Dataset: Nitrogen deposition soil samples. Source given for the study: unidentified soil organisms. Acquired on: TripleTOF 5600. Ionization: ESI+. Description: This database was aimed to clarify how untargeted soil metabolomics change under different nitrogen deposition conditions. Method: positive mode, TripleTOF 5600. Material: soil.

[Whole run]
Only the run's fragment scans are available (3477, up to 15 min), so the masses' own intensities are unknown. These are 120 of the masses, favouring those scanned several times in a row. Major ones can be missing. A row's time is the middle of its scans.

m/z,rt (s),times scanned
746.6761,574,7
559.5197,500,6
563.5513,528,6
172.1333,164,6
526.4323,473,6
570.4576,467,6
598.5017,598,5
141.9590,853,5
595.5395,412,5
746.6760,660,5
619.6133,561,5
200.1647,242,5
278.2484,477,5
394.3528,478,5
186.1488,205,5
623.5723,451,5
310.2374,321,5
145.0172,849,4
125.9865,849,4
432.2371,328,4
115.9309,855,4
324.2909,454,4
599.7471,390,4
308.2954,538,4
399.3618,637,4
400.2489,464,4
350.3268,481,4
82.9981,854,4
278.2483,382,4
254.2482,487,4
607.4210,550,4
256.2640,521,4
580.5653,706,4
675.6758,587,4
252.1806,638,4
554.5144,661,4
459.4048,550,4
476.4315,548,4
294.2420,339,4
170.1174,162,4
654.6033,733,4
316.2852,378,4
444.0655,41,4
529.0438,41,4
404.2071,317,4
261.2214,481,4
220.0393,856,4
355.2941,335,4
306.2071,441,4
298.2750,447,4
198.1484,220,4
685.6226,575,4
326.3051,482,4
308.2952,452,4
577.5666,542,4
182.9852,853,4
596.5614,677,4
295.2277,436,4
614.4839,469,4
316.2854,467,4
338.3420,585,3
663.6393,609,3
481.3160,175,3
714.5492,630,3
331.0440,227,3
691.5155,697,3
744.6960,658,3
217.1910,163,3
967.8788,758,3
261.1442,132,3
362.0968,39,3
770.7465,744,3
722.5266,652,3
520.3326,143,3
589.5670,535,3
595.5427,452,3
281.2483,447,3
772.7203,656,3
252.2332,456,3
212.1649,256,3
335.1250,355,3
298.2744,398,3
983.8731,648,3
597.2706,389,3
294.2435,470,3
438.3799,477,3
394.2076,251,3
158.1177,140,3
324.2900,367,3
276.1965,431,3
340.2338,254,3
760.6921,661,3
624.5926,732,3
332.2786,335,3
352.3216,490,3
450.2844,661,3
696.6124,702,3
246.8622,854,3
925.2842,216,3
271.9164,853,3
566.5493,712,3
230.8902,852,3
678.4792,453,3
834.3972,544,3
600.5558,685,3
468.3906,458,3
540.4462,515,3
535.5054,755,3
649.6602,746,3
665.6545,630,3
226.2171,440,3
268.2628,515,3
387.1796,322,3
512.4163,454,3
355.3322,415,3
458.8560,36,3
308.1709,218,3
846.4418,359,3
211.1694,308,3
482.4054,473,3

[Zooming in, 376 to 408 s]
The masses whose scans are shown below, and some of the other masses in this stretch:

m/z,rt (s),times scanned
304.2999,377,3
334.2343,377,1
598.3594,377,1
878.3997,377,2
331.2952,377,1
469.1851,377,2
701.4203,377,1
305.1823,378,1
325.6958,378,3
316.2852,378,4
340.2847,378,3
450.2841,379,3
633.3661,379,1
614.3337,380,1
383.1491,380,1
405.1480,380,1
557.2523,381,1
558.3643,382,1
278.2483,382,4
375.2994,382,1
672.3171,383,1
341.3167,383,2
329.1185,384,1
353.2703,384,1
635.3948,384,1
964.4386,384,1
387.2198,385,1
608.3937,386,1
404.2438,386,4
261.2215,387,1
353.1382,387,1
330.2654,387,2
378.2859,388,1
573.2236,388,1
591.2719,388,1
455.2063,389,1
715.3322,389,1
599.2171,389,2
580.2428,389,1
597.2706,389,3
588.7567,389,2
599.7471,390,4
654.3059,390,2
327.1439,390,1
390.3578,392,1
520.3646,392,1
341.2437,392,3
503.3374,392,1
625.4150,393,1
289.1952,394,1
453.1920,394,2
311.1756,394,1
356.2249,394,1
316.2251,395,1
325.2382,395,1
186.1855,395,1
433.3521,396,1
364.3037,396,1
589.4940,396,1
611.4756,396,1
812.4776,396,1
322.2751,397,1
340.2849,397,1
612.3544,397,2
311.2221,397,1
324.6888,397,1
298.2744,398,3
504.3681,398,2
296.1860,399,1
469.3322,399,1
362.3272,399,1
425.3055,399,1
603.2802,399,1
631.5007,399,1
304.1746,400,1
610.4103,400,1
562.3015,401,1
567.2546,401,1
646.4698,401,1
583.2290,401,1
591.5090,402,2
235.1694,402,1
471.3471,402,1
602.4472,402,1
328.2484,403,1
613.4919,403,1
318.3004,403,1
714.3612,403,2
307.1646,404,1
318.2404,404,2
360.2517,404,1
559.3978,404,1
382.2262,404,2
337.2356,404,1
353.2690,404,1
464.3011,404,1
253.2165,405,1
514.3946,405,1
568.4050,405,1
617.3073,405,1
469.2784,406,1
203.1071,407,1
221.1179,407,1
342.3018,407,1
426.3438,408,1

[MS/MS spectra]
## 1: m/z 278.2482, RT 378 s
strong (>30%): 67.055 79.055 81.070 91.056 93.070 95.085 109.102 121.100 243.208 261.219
Tentatively the lipid FA 18:3 amide (C18H31NO, [M+H]+). Confidence 0.65.
Peak assignments:
- 261.219 = C18H29O+ (loss of NH3)
- 121.100 = C9H13+ (loss of C9H19NO)
- 109.102 = C8H13+ (loss of C10H19NO)
- 95.085 = C7H11+ (loss of C11H21NO)
- 93.070 = C7H9+ (loss of C11H23NO)
- 91.056 = C7H7+ (loss of C11H25NO)
- 81.070 = C6H9+ (loss of C12H23NO)
- 79.055 = C6H7+ (loss of C12H25NO)
- 67.055 = C5H7+

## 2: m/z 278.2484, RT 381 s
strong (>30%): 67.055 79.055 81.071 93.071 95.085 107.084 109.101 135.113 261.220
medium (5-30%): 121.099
Composition C18H32NO+; not identified further. Confidence 0.98.
Peak assignments:
- 261.220 = C18H29O+ (loss of NH3)
- 109.101 = C8H13+ (loss of C10H19NO)
- 95.085 = C7H11+ (loss of C11H21NO)
- 93.071 = C7H9+ (loss of C11H23NO)
- 81.071 = C6H9+ (loss of C12H23NO)
- 79.055 = C6H7+ (loss of C12H25NO)
- 67.055 = C5H7+

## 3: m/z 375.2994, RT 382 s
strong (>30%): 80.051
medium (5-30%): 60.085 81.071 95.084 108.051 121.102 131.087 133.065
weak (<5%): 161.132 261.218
Tentative formulas, best first: C23H39N2O2+, score 0.57. Top candidate: [M+H]+ of C23H38N2O2. Under C23H39N2O2+: fragments: 133.065 C9H9O+, 131.087 C10H11+, 121.102 C9H13+, 81.071 C6H9+, 80.051 C5H6N+. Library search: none.

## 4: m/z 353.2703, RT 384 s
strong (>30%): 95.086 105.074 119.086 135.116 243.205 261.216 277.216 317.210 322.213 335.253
Low-mass fragments fit 119.086 C9H11+, 95.086 C7H11+. Formula: undetermined. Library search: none.

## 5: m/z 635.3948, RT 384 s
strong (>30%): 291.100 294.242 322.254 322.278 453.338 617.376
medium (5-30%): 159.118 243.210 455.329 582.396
Tentative composition C39H55O7+.

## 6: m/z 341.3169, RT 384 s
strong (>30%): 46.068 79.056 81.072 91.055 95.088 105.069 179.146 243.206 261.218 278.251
Low-mass fragments fit 91.055 C7H7+, 79.056 C6H7+. Possible markers: 91.055 (benzyl or tropylium). Formula: undetermined. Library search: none.

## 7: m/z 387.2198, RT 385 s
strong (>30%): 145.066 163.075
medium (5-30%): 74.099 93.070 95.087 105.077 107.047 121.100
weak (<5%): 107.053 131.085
Tentative composition C23H31O5+. A better scan would help confirm this. Confidence 0.62.
Peak assignments:
- 163.075 = C10H11O2+
- 145.066 = C10H9O+
- 121.100 = C9H13+
- 95.087 = C7H11+
- 93.070 = C7H9+

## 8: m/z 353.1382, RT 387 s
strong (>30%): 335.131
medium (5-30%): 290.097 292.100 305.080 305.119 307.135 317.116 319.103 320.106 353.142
Likely formula C21H20O5 ([M+H]+, ion C21H21O5+). Confidence 0.83.
Peak assignments:
- 353.142 = C21H21O5+ (precursor)
- 335.131 = C21H19O4+ (loss of H2O)
- 317.116 = C21H17O3+ (loss of 2 H2O)
- 307.135 = C20H19O3+ (loss of CH2O2)
- 305.119 = C20H17O3+ (loss of CH4O2)
- 305.080 = C19H13O4+

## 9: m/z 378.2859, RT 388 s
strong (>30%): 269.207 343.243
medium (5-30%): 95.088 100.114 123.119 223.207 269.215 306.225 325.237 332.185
Low-mass fragments fit 100.114 C6H14N+. Formula: undetermined. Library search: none.

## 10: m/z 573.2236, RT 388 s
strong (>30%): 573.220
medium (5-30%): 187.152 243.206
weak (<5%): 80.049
Tentative composition C32H38KO7+. This ion alone may not settle the call.

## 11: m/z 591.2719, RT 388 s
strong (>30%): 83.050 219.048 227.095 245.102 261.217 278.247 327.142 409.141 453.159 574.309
Formula: undetermined. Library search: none.

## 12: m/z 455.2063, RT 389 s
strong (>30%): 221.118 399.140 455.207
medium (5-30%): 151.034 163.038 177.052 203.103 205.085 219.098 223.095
Tentative composition C24H32NaO7+. Confidence 0.80.
Peak assignments:
- 455.207 = C24H32NaO7+ (precursor)
- 399.140 = C20H24NaO7+ (loss of C4H8)
- 221.118 = C13H17O3+
- 219.098 = C11H16NaO3+
- 203.103 = C11H16NaO2+
- 177.052 = C8H10NaO3+

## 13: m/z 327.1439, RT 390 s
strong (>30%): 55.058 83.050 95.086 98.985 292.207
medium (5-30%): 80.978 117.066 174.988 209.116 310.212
Low-mass fragments fit 95.086 C7H11+. Formula: undetermined. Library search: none.

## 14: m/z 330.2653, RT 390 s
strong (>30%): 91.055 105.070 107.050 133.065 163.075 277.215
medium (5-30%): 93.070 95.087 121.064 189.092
Tentative composition C18H36NO4+. Confidence 0.77.
Peak assignments:
- 277.215 = C18H29O2+ (loss of 2 H2O + NH3)
- 163.075 = C10H11O2+
- 133.065 = C9H9O+
- 121.064 = C8H9O+
- 107.050 = C7H7O+
- 105.070 = C8H9+
- 95.087 = C7H11+
- 93.070 = C7H9+
- 91.055 = C7H7+

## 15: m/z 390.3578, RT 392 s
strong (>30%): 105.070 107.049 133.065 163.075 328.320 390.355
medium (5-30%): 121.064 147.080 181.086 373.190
Tentative composition C22H48NO4+.

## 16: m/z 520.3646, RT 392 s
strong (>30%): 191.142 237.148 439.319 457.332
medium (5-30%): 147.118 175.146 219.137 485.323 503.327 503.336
Tentative composition C30H50NO6+. Confidence 0.59.
Ranked candidates for C30H46O6 [M+NH4]+:
- ilexgeninA, CC1CCC2(C(=O)O)CCC3(C)C(=CCC4C5(C)CCC(O)C(C)(C(=O)O)C5CCC43C)C2C1(C)O: 14%
- none of these: 86%
Peak assignments:
- 503.336 = C30H47O6+ (loss of NH3)
- 485.323 = C30H45O5+ (loss of H2O + NH3)
- 457.332 = C29H45O4+ (loss of CH5NO2)
- 439.319 = C29H43O3+
- 237.148 = C14H21O3+
- 219.137 = C14H19O2+
- 191.142 = C13H19O+
- 147.118 = C11H15+

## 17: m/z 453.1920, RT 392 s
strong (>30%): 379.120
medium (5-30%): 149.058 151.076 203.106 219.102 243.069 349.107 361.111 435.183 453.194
Likely formula C26H28O7 ([M+H]+, ion C26H29O7+). Confidence 0.72.
Peak assignments:
- 453.194 = C26H29O7+ (precursor)
- 435.183 = C26H27O6+ (loss of H2O)
- 379.120 = C22H19O6+ (loss of C4H10O)
- 349.107 = C21H17O5+ (loss of C5H12O2)
- 219.102 = C13H15O3+
- 203.106 = C13H15O2+
- 151.076 = C9H11O2+

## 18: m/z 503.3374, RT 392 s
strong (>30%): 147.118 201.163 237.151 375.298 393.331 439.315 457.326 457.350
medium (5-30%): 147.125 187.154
Tentative composition C30H47O6+.

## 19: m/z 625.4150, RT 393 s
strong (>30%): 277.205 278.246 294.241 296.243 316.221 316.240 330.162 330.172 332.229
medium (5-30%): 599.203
Formula: undetermined. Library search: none.

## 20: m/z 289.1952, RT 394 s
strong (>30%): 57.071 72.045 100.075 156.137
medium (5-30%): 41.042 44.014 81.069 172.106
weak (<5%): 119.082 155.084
Low-mass fragments fit 72.045 C3H6NO+, 57.071 C4H9+. Tentative formulas, best first: C14H29N2O2S+, score 0.30. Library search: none.

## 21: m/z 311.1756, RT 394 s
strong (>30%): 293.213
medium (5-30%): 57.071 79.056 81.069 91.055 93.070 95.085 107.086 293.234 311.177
Low-mass fragments fit 107.086 C8H11+, 93.070 C7H9+, 91.055 C7H7+, 79.056 C6H7+, 57.071 C4H9+. Possible markers: 91.055 (benzyl or tropylium). Formula: undetermined. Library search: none.

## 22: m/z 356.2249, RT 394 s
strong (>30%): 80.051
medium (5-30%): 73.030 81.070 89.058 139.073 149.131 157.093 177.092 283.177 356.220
Low-mass fragments fit 80.051 C5H6N+, 73.030 C3H5O2+. Formula: undetermined. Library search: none.

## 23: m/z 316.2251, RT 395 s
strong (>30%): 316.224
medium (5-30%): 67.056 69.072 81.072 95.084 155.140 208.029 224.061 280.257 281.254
Composition C18H31NNaO2+; not identified further. This ion alone may not settle the call.

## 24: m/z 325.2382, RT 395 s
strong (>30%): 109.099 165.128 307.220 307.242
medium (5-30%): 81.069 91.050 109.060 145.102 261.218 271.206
Losses from the precursor: 3 H2O to 271.206. Formula: undetermined. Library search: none.

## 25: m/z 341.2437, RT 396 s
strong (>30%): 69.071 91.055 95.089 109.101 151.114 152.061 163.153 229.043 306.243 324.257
Low-mass fragments fit 91.055 C7H7+, 69.071 C5H9+. Possible markers: 91.055 (benzyl or tropylium). Formula: undetermined. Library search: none.

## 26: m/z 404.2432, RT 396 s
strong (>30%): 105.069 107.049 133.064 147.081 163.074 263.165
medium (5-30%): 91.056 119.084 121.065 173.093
Composition C23H34NO5+; not identified further. Confidence 0.98.
Peak assignments:
- 263.165 = C16H23O3+ (loss of C7H11NO2)
- 163.074 = C10H11O2+
- 147.081 = C10H11O+
- 133.064 = C9H9O+
- 121.065 = C8H9O+
- 119.084 = C9H11+
- 107.049 = C7H7O+
- 105.069 = C8H9+
- 91.056 = C7H7+

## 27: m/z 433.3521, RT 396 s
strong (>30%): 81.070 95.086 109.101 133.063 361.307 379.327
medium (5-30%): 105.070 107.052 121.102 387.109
Tentative composition C24H49O6+. A better scan would help confirm this. Confidence 0.75.
Ranked candidates for C24H48O6 [M+H]+:
- Tetrasclerol F, CCCCCCCCCC(O)C(O)CCC(O)C(O)CCCCCCCCC(=O)O: 14%
- [1,2,2,3,3-pentakis(hydroxymethyl)cyclooctadecyl]methanol, OCC1(CO)CCCCCCCCCCCCCCCC(CO)(CO)C1(CO)CO: 3%
- none of these: 83%
Peak assignments:
- 361.307 = C24H41O2+
- 121.102 = C9H13+
- 109.101 = C8H13+
- 105.070 = C8H9+
- 95.086 = C7H11+
- 81.070 = C6H9+

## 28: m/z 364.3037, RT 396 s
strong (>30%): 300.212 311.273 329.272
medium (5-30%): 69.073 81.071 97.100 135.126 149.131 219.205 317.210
Tentative composition C19H42NO5+. A better scan would help confirm this.

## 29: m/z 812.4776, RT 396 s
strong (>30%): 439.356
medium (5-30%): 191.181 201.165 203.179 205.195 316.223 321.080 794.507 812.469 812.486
CC1(C)CCC2(C(=O)O)CCC3(C)C(=CCC4C5(C)CCC(OC6OC(C(=O)O)C(O)C(OC7OC(CO)C(O)C(O)C7O)C6O)C(C)(C)C5CCC43C)C2C1 or a close isomer (C42H66O14, [M+NH4]+). Confidence 0.98. Class: Prenol lipids.
Peak assignments:
- 812.486 = C42H70NO14+ (precursor)
- 439.356 = C30H47O2+
- 321.080 = C12H17O10+
- 205.195 = C15H25+
- 203.179 = C15H23+
- 201.165 = C15H21+
- 191.181 = C14H23+

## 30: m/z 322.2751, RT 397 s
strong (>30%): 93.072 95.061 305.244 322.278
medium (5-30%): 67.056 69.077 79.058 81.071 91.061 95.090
Likely formula C20H35NO2 ([M+H]+, ion C20H36NO2+).

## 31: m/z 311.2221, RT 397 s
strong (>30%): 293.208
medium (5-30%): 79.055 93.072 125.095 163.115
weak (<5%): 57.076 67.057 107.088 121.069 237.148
Tentatively the lipid FA 18:3;O2 (C18H30O4, [M+H]+).

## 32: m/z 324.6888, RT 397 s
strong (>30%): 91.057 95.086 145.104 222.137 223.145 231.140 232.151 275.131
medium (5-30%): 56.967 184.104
Low-mass fragments fit 95.086 C7H11+. Formula: undetermined. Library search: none.

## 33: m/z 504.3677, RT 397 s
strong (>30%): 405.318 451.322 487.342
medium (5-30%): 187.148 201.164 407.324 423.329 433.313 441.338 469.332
Likely formula C30H46O5 ([M+NH4]+, ion C30H50NO5+). Confidence 0.96.
Peak assignments:
- 487.342 = C30H47O5+ (loss of NH3)
- 469.332 = C30H45O4+ (loss of H2O + NH3)
- 451.322 = C30H43O3+ (loss of 2 H2O + NH3)
- 441.338 = C29H45O3+ (loss of CH5NO2)
- 433.313 = C30H41O2+
- 423.329 = C29H43O2+
- 405.318 = C29H41O+
- 201.164 = C15H21+
- 187.148 = C14H19+

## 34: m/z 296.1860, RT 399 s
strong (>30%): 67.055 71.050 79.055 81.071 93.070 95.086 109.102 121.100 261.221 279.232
Tentative composition C16H26NO4+. Confidence 0.61.
Peak assignments:
- 121.100 = C9H13+ (loss of C7H13NO4)
- 109.102 = C8H13+ (loss of C8H13NO4)
- 95.086 = C7H11+
- 93.070 = C7H9+
- 81.071 = C6H9+
- 79.055 = C6H7+
- 71.050 = C4H7O+
- 67.055 = C5H7+

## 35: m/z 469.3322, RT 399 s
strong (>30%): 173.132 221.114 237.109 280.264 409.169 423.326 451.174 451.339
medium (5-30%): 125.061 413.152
Tentative composition C30H45O4+. Some main peaks are unassigned, so the spectrum may be mixed.

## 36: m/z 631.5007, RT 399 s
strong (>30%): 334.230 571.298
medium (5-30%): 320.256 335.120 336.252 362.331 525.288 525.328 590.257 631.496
Tentative composition C36H68N2NaO5+. This ion alone may not settle the call. Some main peaks are unassigned, so the spectrum may be mixed.

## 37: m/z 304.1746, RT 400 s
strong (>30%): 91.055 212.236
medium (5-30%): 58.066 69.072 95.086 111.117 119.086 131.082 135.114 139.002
Low-mass fragments fit 111.117 C8H15+, 95.086 C7H11+, 91.055 C7H7+, 69.072 C5H9+, 58.066 C3H8N+. Possible markers: 91.055 (benzyl or tropylium). Formula: undetermined. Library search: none.

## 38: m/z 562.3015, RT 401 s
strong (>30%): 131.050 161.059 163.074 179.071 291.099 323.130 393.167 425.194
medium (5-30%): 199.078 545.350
Tentatively COc1cc(C(O)C(COC(=O)CC(C)C)Oc2ccc(C=CCOC(=O)CC(C)C)cc2OC)ccc1O or a related isomer (C30H40O9, [M+NH4]+). Confidence 0.51.
Ranked candidates for C30H40O9 [M+NH4]+:
- COc1cc(C(O)C(COC(=O)CC(C)C)Oc2ccc(C=CCOC(=O)CC(C)C)cc2OC)ccc1O: 26%
- none of these: 74%
Peak assignments:
- 291.099 = C19H15O3+
- 199.078 = C13H11O2+
- 179.071 = C10H11O3+
- 163.074 = C10H11O2+
- 161.059 = C10H9O2+
- 131.050 = C9H7O+

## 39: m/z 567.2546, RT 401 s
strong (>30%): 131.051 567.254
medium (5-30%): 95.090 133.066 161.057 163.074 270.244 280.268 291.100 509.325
Comes out with scan 38, and the two masses fit one molecule, C30H40O9, as [M+NH4]+ there and [M+Na]+ here. [M+Na]+ of C30H40O9; best candidate, uncertain: COc1cc(C(O)C(COC(=O)CC(C)C)Oc2ccc(C=CCOC(=O)CC(C)C)cc2OC)ccc1O. Confidence 0.57. Class: Phenols. A better scan would help confirm this.
Ranked candidates for C30H40O9 [M+Na]+:
- COc1cc(C(O)C(COC(=O)CC(C)C)Oc2ccc(C=CCOC(=O)CC(C)C)cc2OC)ccc1O: 57%
- none of these: 43%
Peak assignments:
- 567.254 = C30H40NaO9+ (precursor)
- 161.057 = C8H10NaO2+
- 133.066 = C9H9O+
- 131.051 = C9H7O+

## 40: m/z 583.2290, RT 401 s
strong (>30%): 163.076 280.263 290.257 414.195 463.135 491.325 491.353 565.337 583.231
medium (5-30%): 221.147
Appears at about the same time as scan 38, and together they fit one molecule, C30H40O9, as [M+NH4]+ there and [M+K]+ here. So this ion is probably C30H40KO9+.

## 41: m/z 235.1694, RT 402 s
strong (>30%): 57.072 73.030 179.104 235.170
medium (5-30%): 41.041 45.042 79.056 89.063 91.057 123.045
Likely formula C15H22O2 ([M+H]+, ion C15H23O2+).

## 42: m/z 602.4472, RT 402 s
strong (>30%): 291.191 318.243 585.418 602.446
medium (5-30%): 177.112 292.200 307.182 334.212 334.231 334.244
Losses from the precursor: NH3 to 585.418. Formula: undetermined. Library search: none.

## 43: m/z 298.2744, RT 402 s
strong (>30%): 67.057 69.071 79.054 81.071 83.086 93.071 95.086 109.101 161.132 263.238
Composition C18H36NO2+; not identified further. Confidence 1.00.
Peak assignments:
- 263.238 = C18H31O+ (loss of H2O + NH3)
- 161.132 = C12H17+
- 109.101 = C8H13+ (loss of C10H23NO2)
- 95.086 = C7H11+
- 93.071 = C7H9+
- 83.086 = C6H11+
- 81.071 = C6H9+
- 79.054 = C6H7+
- 69.071 = C5H9+

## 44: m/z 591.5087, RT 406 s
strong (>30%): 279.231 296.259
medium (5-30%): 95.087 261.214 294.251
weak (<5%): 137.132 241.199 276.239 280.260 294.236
Tentative composition C36H67N2O4+. This ion alone may not settle the call. Confidence 0.83.
Peak assignments:
- 296.259 = C18H34NO2+
- 279.231 = C18H31O2+
- 95.087 = C7H11+

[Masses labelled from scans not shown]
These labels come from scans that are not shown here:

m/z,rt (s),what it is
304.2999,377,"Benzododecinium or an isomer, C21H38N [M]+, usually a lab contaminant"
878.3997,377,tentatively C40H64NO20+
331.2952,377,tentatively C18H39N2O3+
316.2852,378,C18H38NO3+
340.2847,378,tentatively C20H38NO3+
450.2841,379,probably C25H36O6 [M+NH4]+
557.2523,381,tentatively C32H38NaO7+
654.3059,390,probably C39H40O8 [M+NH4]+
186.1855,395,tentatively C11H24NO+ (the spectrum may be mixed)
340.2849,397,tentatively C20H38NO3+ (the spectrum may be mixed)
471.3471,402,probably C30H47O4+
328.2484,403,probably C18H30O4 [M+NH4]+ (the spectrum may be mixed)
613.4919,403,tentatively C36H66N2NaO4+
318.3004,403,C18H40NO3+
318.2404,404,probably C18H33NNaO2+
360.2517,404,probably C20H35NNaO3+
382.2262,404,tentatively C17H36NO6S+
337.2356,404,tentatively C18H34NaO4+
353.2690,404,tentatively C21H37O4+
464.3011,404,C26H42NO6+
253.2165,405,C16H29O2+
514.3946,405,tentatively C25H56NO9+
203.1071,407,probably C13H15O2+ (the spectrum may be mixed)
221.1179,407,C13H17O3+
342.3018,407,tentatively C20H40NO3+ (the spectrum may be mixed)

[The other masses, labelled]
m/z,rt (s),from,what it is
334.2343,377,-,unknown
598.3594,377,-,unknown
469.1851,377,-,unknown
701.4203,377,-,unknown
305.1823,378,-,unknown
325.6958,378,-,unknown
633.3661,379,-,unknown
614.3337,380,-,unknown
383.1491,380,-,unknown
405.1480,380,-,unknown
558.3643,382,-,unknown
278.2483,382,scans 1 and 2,"tentatively FA 18:3 amide, C18H31NO [M+H]+"
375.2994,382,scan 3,unknown
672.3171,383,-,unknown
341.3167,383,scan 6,unknown
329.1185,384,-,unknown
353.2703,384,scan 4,unknown
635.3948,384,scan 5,tentatively C39H55O7+
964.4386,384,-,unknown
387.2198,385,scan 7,tentatively C23H31O5+
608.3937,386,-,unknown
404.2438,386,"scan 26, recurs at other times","C23H34NO5+ (perhaps background, or a peak's tail)"
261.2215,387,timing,probably [M+H-NH3]+ of the molecule that gives 278.2483 (tentatively FA 18:3 amide)
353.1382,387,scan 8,probably C21H20O5 [M+H]+
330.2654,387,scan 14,tentatively C18H36NO4+
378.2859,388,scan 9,unknown
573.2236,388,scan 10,tentatively C32H38KO7+
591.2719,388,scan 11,unknown
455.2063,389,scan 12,tentatively C24H32NaO7+
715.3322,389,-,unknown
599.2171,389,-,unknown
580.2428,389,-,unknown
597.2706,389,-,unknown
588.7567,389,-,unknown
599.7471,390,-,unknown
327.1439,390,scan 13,unknown
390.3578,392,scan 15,tentatively C22H48NO4+
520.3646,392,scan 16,tentatively C30H50NO6+
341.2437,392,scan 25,unknown
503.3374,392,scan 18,tentatively C30H47O6+
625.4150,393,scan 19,unknown
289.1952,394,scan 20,unknown
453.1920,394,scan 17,probably C26H28O7 [M+H]+
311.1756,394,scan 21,unknown
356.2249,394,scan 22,unknown
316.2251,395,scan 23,probably C18H31NNaO2+
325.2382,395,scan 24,unknown
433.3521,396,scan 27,tentatively C24H49O6+
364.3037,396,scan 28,tentatively C19H42NO5+
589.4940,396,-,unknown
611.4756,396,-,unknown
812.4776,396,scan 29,"CC1(C)CCC2(C(=O)O)CCC3(C)C(=CCC4C5(C)CCC(OC6OC(C(=O)O)C(O)C(OC7OC(CO)C(O)C(O)C7O)C6O)C(C)(C)C5CCC43C)C2C1 or an isomer, C42H66O14 [M+NH4]+"
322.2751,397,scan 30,probably C20H35NO2 [M+H]+
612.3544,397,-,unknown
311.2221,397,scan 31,"tentatively FA 18:3;O2, C18H30O4 [M+H]+"
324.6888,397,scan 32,unknown
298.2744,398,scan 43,C18H36NO2+
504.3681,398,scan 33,probably C30H46O5 [M+NH4]+
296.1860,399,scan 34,tentatively C16H26NO4+
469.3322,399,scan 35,tentatively C30H45O4+ (the spectrum may be mixed)
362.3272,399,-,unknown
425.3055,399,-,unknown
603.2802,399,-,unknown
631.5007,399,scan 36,tentatively C36H68N2NaO5+ (the spectrum may be mixed)
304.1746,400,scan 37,unknown
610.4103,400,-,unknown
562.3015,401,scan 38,"tentatively COc1cc(C(O)C(COC(=O)CC(C)C)Oc2ccc(C=CCOC(=O)CC(C)C)cc2OC)ccc1O or an isomer, C30H40O9 [M+NH4]+"
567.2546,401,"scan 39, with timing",probably [M+Na]+ of the molecule that gives 562.3015 (C30H40O9)
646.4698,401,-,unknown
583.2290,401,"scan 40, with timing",probably [M+K]+ of the molecule that gives 562.3015 (C30H40O9)
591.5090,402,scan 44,tentatively C36H67N2O4+
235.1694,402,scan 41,probably C15H22O2 [M+H]+
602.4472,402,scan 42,unknown
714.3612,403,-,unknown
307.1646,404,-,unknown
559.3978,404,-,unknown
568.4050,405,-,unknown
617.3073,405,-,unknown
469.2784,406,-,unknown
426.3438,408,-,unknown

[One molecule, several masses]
- At 382 s, 2 masses probably come from one molecule, tentatively FA 18:3 amide (C18H31NO): 278.2483 [M+H]+ and 261.2215 [M+H-NH3]+.
- At 401 s, 3 masses probably come from one molecule, tentatively COc1cc(C(O)C(COC(=O)CC(C)C)Oc2ccc(C=CCOC(=O)CC(C)C)cc2OC)ccc1O or an isomer (C30H40O9): 562.3015 [M+NH4]+, 567.2546 [M+Na]+ and 583.2290 [M+K]+.